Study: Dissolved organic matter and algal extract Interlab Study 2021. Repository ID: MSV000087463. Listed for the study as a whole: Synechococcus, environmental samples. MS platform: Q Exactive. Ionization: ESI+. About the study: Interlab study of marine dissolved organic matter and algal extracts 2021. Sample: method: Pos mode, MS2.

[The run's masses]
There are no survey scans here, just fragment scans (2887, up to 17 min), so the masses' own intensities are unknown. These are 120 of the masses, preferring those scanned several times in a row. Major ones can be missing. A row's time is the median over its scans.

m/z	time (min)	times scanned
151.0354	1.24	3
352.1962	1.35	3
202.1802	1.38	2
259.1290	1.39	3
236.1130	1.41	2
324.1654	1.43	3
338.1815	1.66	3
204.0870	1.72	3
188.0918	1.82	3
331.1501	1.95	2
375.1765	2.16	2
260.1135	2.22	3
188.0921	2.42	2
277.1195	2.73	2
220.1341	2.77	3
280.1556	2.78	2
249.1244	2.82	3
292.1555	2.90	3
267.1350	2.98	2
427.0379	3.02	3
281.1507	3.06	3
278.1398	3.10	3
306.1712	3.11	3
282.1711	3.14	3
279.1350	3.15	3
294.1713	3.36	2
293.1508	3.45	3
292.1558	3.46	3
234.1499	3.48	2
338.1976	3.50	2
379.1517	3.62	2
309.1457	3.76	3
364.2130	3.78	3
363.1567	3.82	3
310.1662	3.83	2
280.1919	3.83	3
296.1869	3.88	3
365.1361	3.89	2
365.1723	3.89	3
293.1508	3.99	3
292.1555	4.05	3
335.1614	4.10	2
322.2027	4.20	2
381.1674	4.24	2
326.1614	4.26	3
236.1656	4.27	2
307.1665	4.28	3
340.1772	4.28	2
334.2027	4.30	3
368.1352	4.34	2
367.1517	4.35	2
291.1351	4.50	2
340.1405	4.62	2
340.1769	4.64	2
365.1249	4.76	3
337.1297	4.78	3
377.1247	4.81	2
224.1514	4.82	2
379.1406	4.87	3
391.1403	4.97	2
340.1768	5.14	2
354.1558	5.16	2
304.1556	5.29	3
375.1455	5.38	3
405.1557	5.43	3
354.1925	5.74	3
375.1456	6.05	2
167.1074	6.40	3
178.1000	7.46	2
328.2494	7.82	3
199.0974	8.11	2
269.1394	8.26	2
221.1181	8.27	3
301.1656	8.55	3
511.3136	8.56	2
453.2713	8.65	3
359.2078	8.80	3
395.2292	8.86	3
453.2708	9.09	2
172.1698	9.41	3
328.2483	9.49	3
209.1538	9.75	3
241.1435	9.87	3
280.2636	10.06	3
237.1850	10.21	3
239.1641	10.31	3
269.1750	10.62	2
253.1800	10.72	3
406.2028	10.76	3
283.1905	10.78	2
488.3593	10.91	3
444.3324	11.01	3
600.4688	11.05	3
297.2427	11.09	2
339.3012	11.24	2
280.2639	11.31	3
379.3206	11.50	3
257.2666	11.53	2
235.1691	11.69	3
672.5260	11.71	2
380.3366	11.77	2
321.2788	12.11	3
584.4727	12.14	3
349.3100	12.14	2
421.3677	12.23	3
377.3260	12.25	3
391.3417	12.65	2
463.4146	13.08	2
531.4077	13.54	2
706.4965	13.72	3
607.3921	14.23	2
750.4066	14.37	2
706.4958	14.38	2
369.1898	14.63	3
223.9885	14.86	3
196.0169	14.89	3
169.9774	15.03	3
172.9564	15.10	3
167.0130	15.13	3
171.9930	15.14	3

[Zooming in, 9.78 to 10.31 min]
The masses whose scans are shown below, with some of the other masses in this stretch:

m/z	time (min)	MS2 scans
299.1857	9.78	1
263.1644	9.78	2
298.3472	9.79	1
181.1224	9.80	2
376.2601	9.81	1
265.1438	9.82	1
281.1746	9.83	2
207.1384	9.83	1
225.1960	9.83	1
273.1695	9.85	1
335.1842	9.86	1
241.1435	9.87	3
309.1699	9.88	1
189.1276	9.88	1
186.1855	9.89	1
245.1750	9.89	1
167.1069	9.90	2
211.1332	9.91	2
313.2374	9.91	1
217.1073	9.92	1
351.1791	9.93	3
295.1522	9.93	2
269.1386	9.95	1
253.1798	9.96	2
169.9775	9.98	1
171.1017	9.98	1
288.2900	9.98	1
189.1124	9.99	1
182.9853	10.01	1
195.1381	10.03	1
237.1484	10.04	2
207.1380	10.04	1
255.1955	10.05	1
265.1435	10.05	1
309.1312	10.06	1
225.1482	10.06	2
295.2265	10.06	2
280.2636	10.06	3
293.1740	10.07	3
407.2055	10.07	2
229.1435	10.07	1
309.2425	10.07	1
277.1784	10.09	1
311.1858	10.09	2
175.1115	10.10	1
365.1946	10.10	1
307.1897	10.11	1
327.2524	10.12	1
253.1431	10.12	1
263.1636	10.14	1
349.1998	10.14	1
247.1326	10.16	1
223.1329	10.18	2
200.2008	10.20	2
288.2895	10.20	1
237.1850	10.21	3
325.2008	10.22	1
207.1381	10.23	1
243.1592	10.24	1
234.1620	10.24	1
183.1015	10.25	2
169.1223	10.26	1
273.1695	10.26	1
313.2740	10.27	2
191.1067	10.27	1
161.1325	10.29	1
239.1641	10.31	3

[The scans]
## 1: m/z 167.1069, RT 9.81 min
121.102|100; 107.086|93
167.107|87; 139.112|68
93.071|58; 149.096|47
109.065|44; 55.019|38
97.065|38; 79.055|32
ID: Composition C10H15O2+; not identified further. (p = 1.00).
Annotated peaks:
  167.107 C10H15O2+ (precursor)
  149.096 C10H13O+ (H2O lost)
  139.112 C9H15O+ (CO lost)
  109.065 C7H9O+ (C3H6O lost)
  107.086 C8H11+ (C2H4O2 lost)
  97.065 C6H9O+ (C4H6O lost)
  93.071 C7H9+ (C3H6O2 lost)
  79.055 C6H7+ (C4H8O2 lost)
  55.019 C3H3O+

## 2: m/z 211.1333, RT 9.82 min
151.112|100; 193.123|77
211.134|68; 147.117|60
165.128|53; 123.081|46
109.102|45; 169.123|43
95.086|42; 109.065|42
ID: Likely formula C12H18O3 ([M+H]+, ion C12H19O3+). (p = 0.83).
Annotated peaks:
  211.134 C12H19O3+ (precursor)
  193.123 C12H17O2+ (H2O lost)
  169.123 C10H17O2+ (C2H2O lost)
  165.128 C11H17O+ (CH2O2 lost)
  151.112 C10H15O+ (C2H4O2 lost)
  147.117 C11H15+ (CH2O2 + H2O lost)
  109.102 C8H13+
  109.065 C7H9O+
  95.086 C7H11+

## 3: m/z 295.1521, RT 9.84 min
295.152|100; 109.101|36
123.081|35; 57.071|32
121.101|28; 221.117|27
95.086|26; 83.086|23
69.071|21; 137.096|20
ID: Ion formula probably C16H23O5+. This ion alone may not settle the call. (p = 0.76).
Annotated peaks:
  295.152 C16H23O5+ (precursor)
  221.117 C13H17O3+ (C3H6O2 lost)
  109.101 C8H13+
  95.086 C7H11+
  83.086 C6H11+
  69.071 C5H9+
  57.071 C4H9+

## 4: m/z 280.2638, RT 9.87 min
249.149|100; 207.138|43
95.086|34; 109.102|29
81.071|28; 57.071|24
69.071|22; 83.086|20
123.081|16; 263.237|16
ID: Composition C18H34NO+; not identified further. (p = 1.00).
Annotated peaks:
  263.237 C18H31O+ (NH3 lost)
  109.102 C8H13+
  95.086 C7H11+
  83.086 C6H11+
  81.071 C6H9+
  69.071 C5H9+
  57.071 C4H9+

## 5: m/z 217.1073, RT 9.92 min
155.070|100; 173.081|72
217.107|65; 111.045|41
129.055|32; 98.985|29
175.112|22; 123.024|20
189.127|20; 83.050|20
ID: Ion formula probably C9H14N4NaO+.

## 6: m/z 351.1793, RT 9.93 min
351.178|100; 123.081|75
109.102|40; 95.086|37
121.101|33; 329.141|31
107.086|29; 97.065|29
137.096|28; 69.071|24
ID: Ion formula probably C19H27O6+. This ion alone may not settle the call. (p = 0.74).
Annotated peaks:
  351.178 C19H27O6+ (precursor)
  109.102 C8H13+
  107.086 C8H11+
  97.065 C6H9O+
  95.086 C7H11+
  69.071 C5H9+

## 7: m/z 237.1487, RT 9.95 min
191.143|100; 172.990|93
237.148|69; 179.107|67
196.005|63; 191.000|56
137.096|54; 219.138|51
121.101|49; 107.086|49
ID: Likely formula C14H20O3 ([M+H]+, ion C14H21O3+). (p = 0.90).
Annotated peaks:
  237.148 C14H21O3+ (precursor)
  219.138 C14H19O2+ (H2O lost)
  191.143 C13H19O+ (CH2O2 lost)
  179.107 C11H15O2+ (C3H6O lost)
  107.086 C8H11+

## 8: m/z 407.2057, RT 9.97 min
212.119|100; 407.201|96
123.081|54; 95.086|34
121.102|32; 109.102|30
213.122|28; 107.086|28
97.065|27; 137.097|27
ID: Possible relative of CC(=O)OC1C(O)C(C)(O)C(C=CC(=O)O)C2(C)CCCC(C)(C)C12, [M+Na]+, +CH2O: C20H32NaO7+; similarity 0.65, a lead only.

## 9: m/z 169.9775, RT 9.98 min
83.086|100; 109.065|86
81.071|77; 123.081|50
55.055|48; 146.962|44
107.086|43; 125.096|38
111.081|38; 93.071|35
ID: Unassigned.

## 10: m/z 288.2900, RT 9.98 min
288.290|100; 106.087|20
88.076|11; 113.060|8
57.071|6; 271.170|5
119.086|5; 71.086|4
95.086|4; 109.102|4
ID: Ion formula probably C17H38NO2+. (p = 0.67).
Annotated peaks:
  288.290 C17H38NO2+ (precursor)
  109.102 C8H13+
  106.087 C4H12NO2+
  95.086 C7H11+
  88.076 C4H10NO+
  71.086 C5H11+
  57.071 C4H9+
Chance of each structure for C17H34O2 [M+NH4]+:
  Methyl hexadecanoate, CCCCCCCCCCCCCCCC(=O)OC 24%
  FA 17:0, CCCCCCCCCCCCCCCCC(=O)O 12%
  not listed 64%

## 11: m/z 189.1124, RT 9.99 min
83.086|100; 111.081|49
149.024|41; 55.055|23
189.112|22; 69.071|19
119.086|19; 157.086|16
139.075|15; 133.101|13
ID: Likely formula C9H16O4 ([M+H]+, ion C9H17O4+). (p = 0.97).
Annotated peaks:
  189.112 C9H17O4+ (precursor)
  157.086 C8H13O3+ (CH4O lost)
  139.075 C8H11O2+
  111.081 C7H11O+ (C2H6O3 lost)
  83.086 C6H11+
  69.071 C5H9+
  55.055 C4H7+
Chance of each structure for C9H16O4 [M+H]+:
  Suberic acid monomethyl ester, COC(=O)CCCCCCC(=O)O 8%
  Azelaic acid, O=C(O)CCCCCCCC(=O)O 4%
  not listed 88%

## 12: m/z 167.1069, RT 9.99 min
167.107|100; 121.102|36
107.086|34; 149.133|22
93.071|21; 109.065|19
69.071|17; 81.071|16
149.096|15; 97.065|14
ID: Likely formula C10H14O2 ([M+H]+, ion C10H15O2+). (p = 0.78).
Annotated peaks:
  167.107 C10H15O2+ (precursor)
  149.096 C10H13O+ (H2O lost)
  109.065 C7H9O+ (C3H6O lost)
  107.086 C8H11+ (C2H4O2 lost)
  97.065 C6H9O+ (C4H6O lost)
  93.071 C7H9+ (C3H6O2 lost)
  81.071 C6H9+ (C4H6O2 lost)
  69.071 C5H9+ (C5H6O2 lost)

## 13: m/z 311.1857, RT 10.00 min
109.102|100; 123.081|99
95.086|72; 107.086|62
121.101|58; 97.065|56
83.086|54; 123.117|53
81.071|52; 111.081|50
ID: Ion formula probably C17H27O5+. This scan alone may not settle the call. (p = 0.77).
Annotated peaks:
  123.117 C9H15+
  111.081 C7H11O+
  109.102 C8H13+
  107.086 C8H11+
  97.065 C6H9O+
  95.086 C7H11+
  83.086 C6H11+
  81.071 C6H9+

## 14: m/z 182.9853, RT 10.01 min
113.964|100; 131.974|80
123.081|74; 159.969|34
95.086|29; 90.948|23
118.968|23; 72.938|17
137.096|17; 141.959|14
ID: Reads as inorganic or metal-containing ion. (p = 0.80)

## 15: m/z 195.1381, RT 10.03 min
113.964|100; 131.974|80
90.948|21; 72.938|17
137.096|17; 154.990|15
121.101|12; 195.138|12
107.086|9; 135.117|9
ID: Composition C12H19O2+; not identified further. Some main peaks are unassigned, so the spectrum may be mixed.

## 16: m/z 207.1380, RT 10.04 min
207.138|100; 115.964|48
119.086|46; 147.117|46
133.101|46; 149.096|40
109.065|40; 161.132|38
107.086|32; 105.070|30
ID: Composition C13H19O2+; not identified further. (p = 1.00).
Annotated peaks:
  207.138 C13H19O2+ (precursor)
  161.132 C12H17+ (CH2O2 lost)
  149.096 C10H13O+ (C3H6O lost)
  147.117 C11H15+ (C2H4O2 lost)
  119.086 C9H11+ (C4H8O2 lost)
  109.065 C7H9O+ (C6H10O lost)
  107.086 C8H11+
  105.070 C8H9+

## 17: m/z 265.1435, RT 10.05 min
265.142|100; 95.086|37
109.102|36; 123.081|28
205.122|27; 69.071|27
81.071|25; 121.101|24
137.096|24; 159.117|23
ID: Ion formula probably C15H21O4+. May be an in-source fragment. (p = 0.78).
Annotated peaks:
  265.142 C15H21O4+ (precursor)
  205.122 C13H17O2+ (C2H4O2 lost)
  159.117 C12H15+
  109.102 C8H13+
  95.086 C7H11+
  81.071 C6H9+
  69.071 C5H9+

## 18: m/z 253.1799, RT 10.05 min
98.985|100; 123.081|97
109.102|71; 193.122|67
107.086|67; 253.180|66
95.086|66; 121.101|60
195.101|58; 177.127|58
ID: Likely formula C15H24O3 ([M+H]+, ion C15H25O3+). (p = 0.83).
Annotated peaks:
  253.180 C15H25O3+ (precursor)
  195.101 C11H15O3+ (C4H10 lost)
  193.122 C12H17O2+ (C3H8O lost)
  177.127 C12H17O+ (C3H8O2 lost)
  109.102 C8H13+
  107.086 C8H11+
  95.086 C7H11+

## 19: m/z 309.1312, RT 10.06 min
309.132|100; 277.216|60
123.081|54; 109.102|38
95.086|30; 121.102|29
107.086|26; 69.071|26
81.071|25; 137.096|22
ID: Composition C14H22NaO6+; not identified further. This ion alone may not settle the call. (p = 0.93).
Annotated peaks:
  309.132 C14H22NaO6+ (precursor)
  109.102 C8H13+
  107.086 C8H11+
  95.086 C7H11+
  81.071 C6H9+
  69.071 C5H9+

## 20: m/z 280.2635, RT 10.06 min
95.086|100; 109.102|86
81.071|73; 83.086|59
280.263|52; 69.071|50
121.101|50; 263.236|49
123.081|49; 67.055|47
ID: Ion formula probably C18H34NO+. (p = 0.80).
Annotated peaks:
  280.263 C18H34NO+ (precursor)
  263.236 C18H31O+ (NH3 lost)
  109.102 C8H13+
  95.086 C7H11+
  83.086 C6H11+
  81.071 C6H9+
  69.071 C5H9+
  67.055 C5H7+

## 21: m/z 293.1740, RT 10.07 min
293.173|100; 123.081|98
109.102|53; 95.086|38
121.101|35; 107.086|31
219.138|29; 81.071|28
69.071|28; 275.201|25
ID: Likely formula C17H24O4 ([M+H]+, ion C17H25O4+). (p = 0.85).
Annotated peaks:
  293.173 C17H25O4+ (precursor)
  219.138 C14H19O2+ (C3H6O2 lost)
  109.102 C8H13+
  107.086 C8H11+
  95.086 C7H11+
  81.071 C6H9+
  69.071 C5H9+

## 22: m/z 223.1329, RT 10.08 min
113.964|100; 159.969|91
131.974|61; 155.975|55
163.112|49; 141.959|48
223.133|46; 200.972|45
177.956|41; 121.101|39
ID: Likely formula C13H18O3 ([M+H]+, ion C13H19O3+). (p = 0.82).
Annotated peaks:
  223.133 C13H19O3+ (precursor)
  163.112 C11H15O+ (C2H4O2 lost)

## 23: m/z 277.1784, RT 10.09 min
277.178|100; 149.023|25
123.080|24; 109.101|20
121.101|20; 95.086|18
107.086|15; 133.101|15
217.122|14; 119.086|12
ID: Composition C17H25O3+; not identified further. (p = 1.00).
Annotated peaks:
  277.178 C17H25O3+ (precursor)
  217.122 C14H17O2+ (C3H8O lost)
  149.023 C8H5O3+
  119.086 C9H11+
  109.101 C8H13+
  107.086 C8H11+
  95.086 C7H11+

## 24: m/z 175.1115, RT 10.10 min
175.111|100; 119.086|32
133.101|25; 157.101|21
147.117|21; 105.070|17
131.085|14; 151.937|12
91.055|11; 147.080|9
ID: Composition C12H15O+; not identified further. May be an in-source fragment. (p = 1.00).
Annotated peaks:
  175.111 C12H15O+ (precursor)
  157.101 C12H13+ (H2O lost)
  147.117 C11H15+ (CO lost)
  147.080 C10H11O+ (C2H4 lost)
  131.085 C10H11+ (C2H4O lost)
  119.086 C9H11+ (C3H4O lost)
  105.070 C8H9+ (C4H6O lost)
  91.055 C7H7+ (C5H8O lost)

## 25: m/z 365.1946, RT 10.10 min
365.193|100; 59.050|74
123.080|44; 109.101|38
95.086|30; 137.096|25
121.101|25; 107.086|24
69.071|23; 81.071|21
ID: Likely formula C20H28O6 ([M+H]+, ion C20H29O6+). (p = 0.85).
Annotated peaks:
  109.101 C8H13+
  107.086 C8H11+
  95.086 C7H11+
  81.071 C6H9+
  69.071 C5H9+
  59.050 C3H7O+

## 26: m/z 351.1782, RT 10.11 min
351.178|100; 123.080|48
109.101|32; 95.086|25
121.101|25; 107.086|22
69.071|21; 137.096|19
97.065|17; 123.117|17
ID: Ion formula probably C19H27O6+. This ion alone may not settle the call. (p = 0.66).
Annotated peaks:
  351.178 C19H27O6+ (precursor)
  123.117 C9H15+
  109.101 C8H13+
  107.086 C8H11+
  97.065 C6H9O+
  95.086 C7H11+
  69.071 C5H9+

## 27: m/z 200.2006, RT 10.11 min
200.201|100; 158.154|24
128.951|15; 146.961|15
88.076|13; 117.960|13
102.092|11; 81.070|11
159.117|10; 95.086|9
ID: Likely formula C12H25NO ([M+H]+, ion C12H26NO+).

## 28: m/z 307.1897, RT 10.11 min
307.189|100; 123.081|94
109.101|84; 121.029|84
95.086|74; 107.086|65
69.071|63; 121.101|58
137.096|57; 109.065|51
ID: Ion formula probably C18H27O4+. May be an in-source fragment. (p = 0.82).
Annotated peaks:
  307.189 C18H27O4+ (precursor)
  121.029 C7H5O2+
  109.101 C8H13+
  109.065 C7H9O+
  107.086 C8H11+
  95.086 C7H11+
  69.071 C5H9+

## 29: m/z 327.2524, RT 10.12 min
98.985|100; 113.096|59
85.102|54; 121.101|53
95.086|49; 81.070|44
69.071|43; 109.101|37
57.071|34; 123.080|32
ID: Composition C19H35O4+; not identified further. (p = 1.00).
Annotated peaks:
  113.096 C7H13O+
  109.101 C8H13+
  95.086 C7H11+
  85.102 C6H13+
  81.070 C6H9+
  69.071 C5H9+
  57.071 C4H9+

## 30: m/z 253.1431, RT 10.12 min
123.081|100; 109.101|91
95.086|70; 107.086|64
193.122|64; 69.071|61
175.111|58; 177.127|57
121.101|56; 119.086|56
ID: Precursor loses C2H4O2 to 193.122, C6H10O4 to 107.086. Candidate ion formulas, none certain: C14H21O4+, score 0.77; C12H22NaO4+, score 0.09. Top candidate: [M+H]+ of C14H20O4. Under C14H21O4+: fragments: 193.122 C12H17O2+, 177.127 C12H17O+, 175.111 C12H15O+, 119.086 C9H11+, 109.101 C8H13+, 107.086 C8H11+, 95.086 C7H11+, 69.071 C5H9+. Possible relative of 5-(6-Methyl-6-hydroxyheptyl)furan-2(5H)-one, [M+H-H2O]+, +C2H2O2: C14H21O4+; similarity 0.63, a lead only.

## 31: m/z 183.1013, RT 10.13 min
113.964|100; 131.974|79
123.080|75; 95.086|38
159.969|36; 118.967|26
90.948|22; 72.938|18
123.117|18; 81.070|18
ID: Likely formula C10H14O3 ([M+H]+, ion C10H15O3+). Some main peaks are unassigned, so the spectrum may be mixed.

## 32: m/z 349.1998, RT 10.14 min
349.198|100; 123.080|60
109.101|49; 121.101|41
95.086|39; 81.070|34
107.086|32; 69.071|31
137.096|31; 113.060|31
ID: Composition C20H29O5+; not identified further. (p = 1.00).
Annotated peaks:
  113.060 C6H9O2+
  109.101 C8H13+
  107.086 C8H11+
  95.086 C7H11+
  81.070 C6H9+
  69.071 C5H9+

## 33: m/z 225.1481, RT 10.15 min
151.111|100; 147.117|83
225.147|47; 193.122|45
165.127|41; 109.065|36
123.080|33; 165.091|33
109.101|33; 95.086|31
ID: Composition C13H21O3+; not identified further. (p = 1.00).
Annotated peaks:
  225.147 C13H21O3+ (precursor)
  193.122 C12H17O2+ (CH4O lost)
  165.127 C11H17O+ (C2H4O2 lost)
  165.091 C10H13O2+ (C3H8O lost)
  151.111 C10H15O+ (C3H6O2 lost)
  147.117 C11H15+ (C2H6O3 lost)
  109.101 C8H13+
  109.065 C7H9O+
  95.086 C7H11+
Chance of each structure for C13H20O3 [M+H]+:
  Methyl jasmonate, CCC=CCC1C(=O)CCC1CC(=O)OC 19%
  not listed 81%

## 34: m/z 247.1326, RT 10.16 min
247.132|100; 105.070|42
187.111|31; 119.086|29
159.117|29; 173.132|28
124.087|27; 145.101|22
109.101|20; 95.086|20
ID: Composition C13H20NaO3+; not identified further. This ion alone may not settle the call. (p = 0.96).
Annotated peaks:
  247.132 C13H20NaO3+ (precursor)
  187.111 C11H16NaO+ (C2H4O2 lost)
  119.086 C9H11+
  109.101 C8H13+
  105.070 C8H9+
  95.086 C7H11+

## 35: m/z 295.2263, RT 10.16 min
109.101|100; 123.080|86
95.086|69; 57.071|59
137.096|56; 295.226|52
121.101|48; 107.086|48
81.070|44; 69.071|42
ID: Composition C18H31O3+; not identified further. (p = 1.00).
Annotated peaks:
  295.226 C18H31O3+ (precursor)
  109.101 C8H13+
  107.086 C8H11+
  95.086 C7H11+
  81.070 C6H9+
  69.071 C5H9+
  57.071 C4H9+

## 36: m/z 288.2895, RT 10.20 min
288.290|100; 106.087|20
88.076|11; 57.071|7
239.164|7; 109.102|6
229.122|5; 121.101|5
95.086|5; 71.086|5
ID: Ion formula probably C17H38NO2+. (p = 0.66).
Annotated peaks:
  288.290 C17H38NO2+ (precursor)
  109.102 C8H13+
  106.087 C4H12NO2+
  95.086 C7H11+
  88.076 C4H10NO+
  71.086 C5H11+
  57.071 C4H9+
Chance of each structure for C17H34O2 [M+NH4]+:
  Methyl hexadecanoate, CCCCCCCCCCCCCCCC(=O)OC 24%
  FA 17:0, CCCCCCCCCCCCCCCCC(=O)O 11%
  not listed 65%

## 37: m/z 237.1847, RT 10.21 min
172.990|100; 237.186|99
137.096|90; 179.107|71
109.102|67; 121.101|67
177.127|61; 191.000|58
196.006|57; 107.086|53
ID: Likely formula C15H24O2 ([M+H]+, ion C15H25O2+). (p = 0.82).
Annotated peaks:
  237.186 C15H25O2+ (precursor)
  179.107 C11H15O2+ (C4H10 lost)
  177.127 C12H17O+ (C3H8O lost)
  109.102 C8H13+
  107.086 C8H11+

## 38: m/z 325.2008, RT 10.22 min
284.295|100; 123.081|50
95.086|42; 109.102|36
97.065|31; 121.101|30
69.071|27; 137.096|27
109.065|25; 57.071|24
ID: By mass alone: 69.071 C5H9+, 57.071 C4H9+.

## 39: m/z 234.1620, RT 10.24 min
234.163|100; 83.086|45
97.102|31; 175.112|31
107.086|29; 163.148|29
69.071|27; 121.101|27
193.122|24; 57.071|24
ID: [M+H]+ of C12H24ClNO; a weak lead is 12-chlorododecanamide, NC(=O)CCCCCCCCCCCCl or something close to it. This scan alone may not settle the call. (p = 0.62).
Annotated peaks:
  234.163 C12H25ClNO+ (precursor)
  107.086 C8H11+
  97.102 C7H13+
  83.086 C6H11+
  69.071 C5H9+
  57.071 C4H9+

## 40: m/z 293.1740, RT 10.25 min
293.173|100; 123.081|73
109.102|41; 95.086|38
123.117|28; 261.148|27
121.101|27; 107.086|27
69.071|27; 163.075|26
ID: Likely formula C15H26O4 ([M+Na]+, ion C15H26NaO4+). (p = 0.79).
Annotated peaks:
  293.173 C15H26NaO4+ (precursor)
  261.148 C14H22NaO3+ (CH4O lost)
  163.075 C8H12NaO2+
  123.117 C9H15+
  109.102 C8H13+
  107.086 C8H11+
  95.086 C7H11+
  69.071 C5H9+

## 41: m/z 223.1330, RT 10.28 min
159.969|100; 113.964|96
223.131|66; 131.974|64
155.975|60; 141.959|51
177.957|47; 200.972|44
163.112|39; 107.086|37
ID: Likely formula C13H18O3 ([M+H]+, ion C13H19O3+). (p = 0.82).
Annotated peaks:
  223.131 C13H19O3+ (precursor)
  163.112 C11H15O+ (C2H4O2 lost)
  107.086 C8H11+

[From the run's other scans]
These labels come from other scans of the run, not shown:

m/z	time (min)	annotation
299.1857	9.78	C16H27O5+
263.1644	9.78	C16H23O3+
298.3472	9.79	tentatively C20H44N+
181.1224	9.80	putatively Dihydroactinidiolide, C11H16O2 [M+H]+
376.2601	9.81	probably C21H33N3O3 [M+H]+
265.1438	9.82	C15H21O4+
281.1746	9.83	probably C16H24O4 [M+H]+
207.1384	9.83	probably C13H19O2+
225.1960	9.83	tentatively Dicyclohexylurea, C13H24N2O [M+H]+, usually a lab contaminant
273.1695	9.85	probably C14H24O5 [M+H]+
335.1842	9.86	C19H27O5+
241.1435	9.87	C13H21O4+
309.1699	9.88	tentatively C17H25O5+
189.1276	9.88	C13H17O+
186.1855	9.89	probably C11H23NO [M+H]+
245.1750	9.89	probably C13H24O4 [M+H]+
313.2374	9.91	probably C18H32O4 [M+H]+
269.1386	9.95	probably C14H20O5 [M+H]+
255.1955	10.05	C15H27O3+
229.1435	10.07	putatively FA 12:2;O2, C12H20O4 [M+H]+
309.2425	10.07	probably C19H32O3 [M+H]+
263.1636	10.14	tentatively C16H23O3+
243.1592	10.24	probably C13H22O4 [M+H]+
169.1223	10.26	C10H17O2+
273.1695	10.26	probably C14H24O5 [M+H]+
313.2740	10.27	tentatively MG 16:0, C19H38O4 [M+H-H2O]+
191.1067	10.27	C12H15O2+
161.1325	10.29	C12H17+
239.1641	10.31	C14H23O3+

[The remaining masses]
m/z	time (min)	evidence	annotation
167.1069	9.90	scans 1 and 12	probably C10H14O2 [M+H]+
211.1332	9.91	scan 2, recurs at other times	probably C12H18O3 [M+H]+ (perhaps background, or a peak's tail)
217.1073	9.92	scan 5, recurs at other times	tentatively C9H14N4NaO+ (perhaps background, or a peak's tail)
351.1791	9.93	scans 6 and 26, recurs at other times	tentatively C19H27O6+ (perhaps background, or a peak's tail)
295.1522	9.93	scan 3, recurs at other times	tentatively C16H23O5+ (perhaps background, or a peak's tail)
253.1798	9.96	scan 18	probably C15H24O3 [M+H]+
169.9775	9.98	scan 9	unknown
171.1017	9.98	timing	probably [M+H-H2O]+ of the molecule that gives 189.1124 (C9H16O4)
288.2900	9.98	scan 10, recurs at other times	tentatively C17H38NO2+ (perhaps background, or a peak's tail)
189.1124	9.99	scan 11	probably C9H16O4 [M+H]+
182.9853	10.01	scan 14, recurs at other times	probably an inorganic or metal-containing ion (perhaps background, or a peak's tail)
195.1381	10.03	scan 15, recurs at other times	probably C12H19O2+ (the spectrum may be mixed) (perhaps background, or a peak's tail)
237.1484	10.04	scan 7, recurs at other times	probably C14H20O3 [M+H]+ (perhaps background, or a peak's tail)
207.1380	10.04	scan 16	C13H19O2+
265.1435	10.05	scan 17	tentatively C15H21O4+
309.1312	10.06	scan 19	probably C14H22NaO6+
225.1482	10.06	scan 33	C13H21O3+
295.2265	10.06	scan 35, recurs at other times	C18H31O3+ (perhaps background, or a peak's tail)
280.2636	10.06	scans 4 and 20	C18H34NO+
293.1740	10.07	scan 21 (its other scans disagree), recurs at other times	probably C17H24O4 [M+H]+ (perhaps background, or a peak's tail)
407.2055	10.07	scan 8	unknown
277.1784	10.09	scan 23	C17H25O3+
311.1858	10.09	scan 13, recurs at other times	tentatively C17H27O5+ (perhaps background, or a peak's tail)
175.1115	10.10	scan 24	C12H15O+
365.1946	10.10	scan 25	probably C20H28O6 [M+H]+
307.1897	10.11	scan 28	tentatively C18H27O4+
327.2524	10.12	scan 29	C19H35O4+
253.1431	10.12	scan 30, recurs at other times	unknown (perhaps background, or a peak's tail)
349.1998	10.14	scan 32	C20H29O5+
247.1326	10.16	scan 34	probably C13H20NaO3+
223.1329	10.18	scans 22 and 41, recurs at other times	probably C13H18O3 [M+H]+ (perhaps background, or a peak's tail)
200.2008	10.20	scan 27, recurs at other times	probably C12H25NO [M+H]+ (perhaps background, or a peak's tail)
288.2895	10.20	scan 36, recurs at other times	tentatively C17H38NO2+ (perhaps background, or a peak's tail)
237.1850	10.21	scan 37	probably C15H24O2 [M+H]+
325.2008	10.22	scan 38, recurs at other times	unknown (perhaps background, or a peak's tail)
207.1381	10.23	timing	probably [M+H-2H2O]+ of the molecule that gives 243.1592 (C13H22O4)
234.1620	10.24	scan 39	tentatively 12-chlorododecanamide or an isomer, C12H24ClNO [M+H]+
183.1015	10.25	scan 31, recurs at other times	probably C10H14O3 [M+H]+ (the spectrum may be mixed) (perhaps background, or a peak's tail)

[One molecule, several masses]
- At 9.99 min, 2 masses probably come from one molecule, C9H16O4: 189.1124 [M+H]+ and 171.1017 [M+H-H2O]+.
- At 10.24 min, 2 masses probably come from one molecule, C13H22O4: 243.1592 [M+H]+ and 207.1381 [M+H-2H2O]+.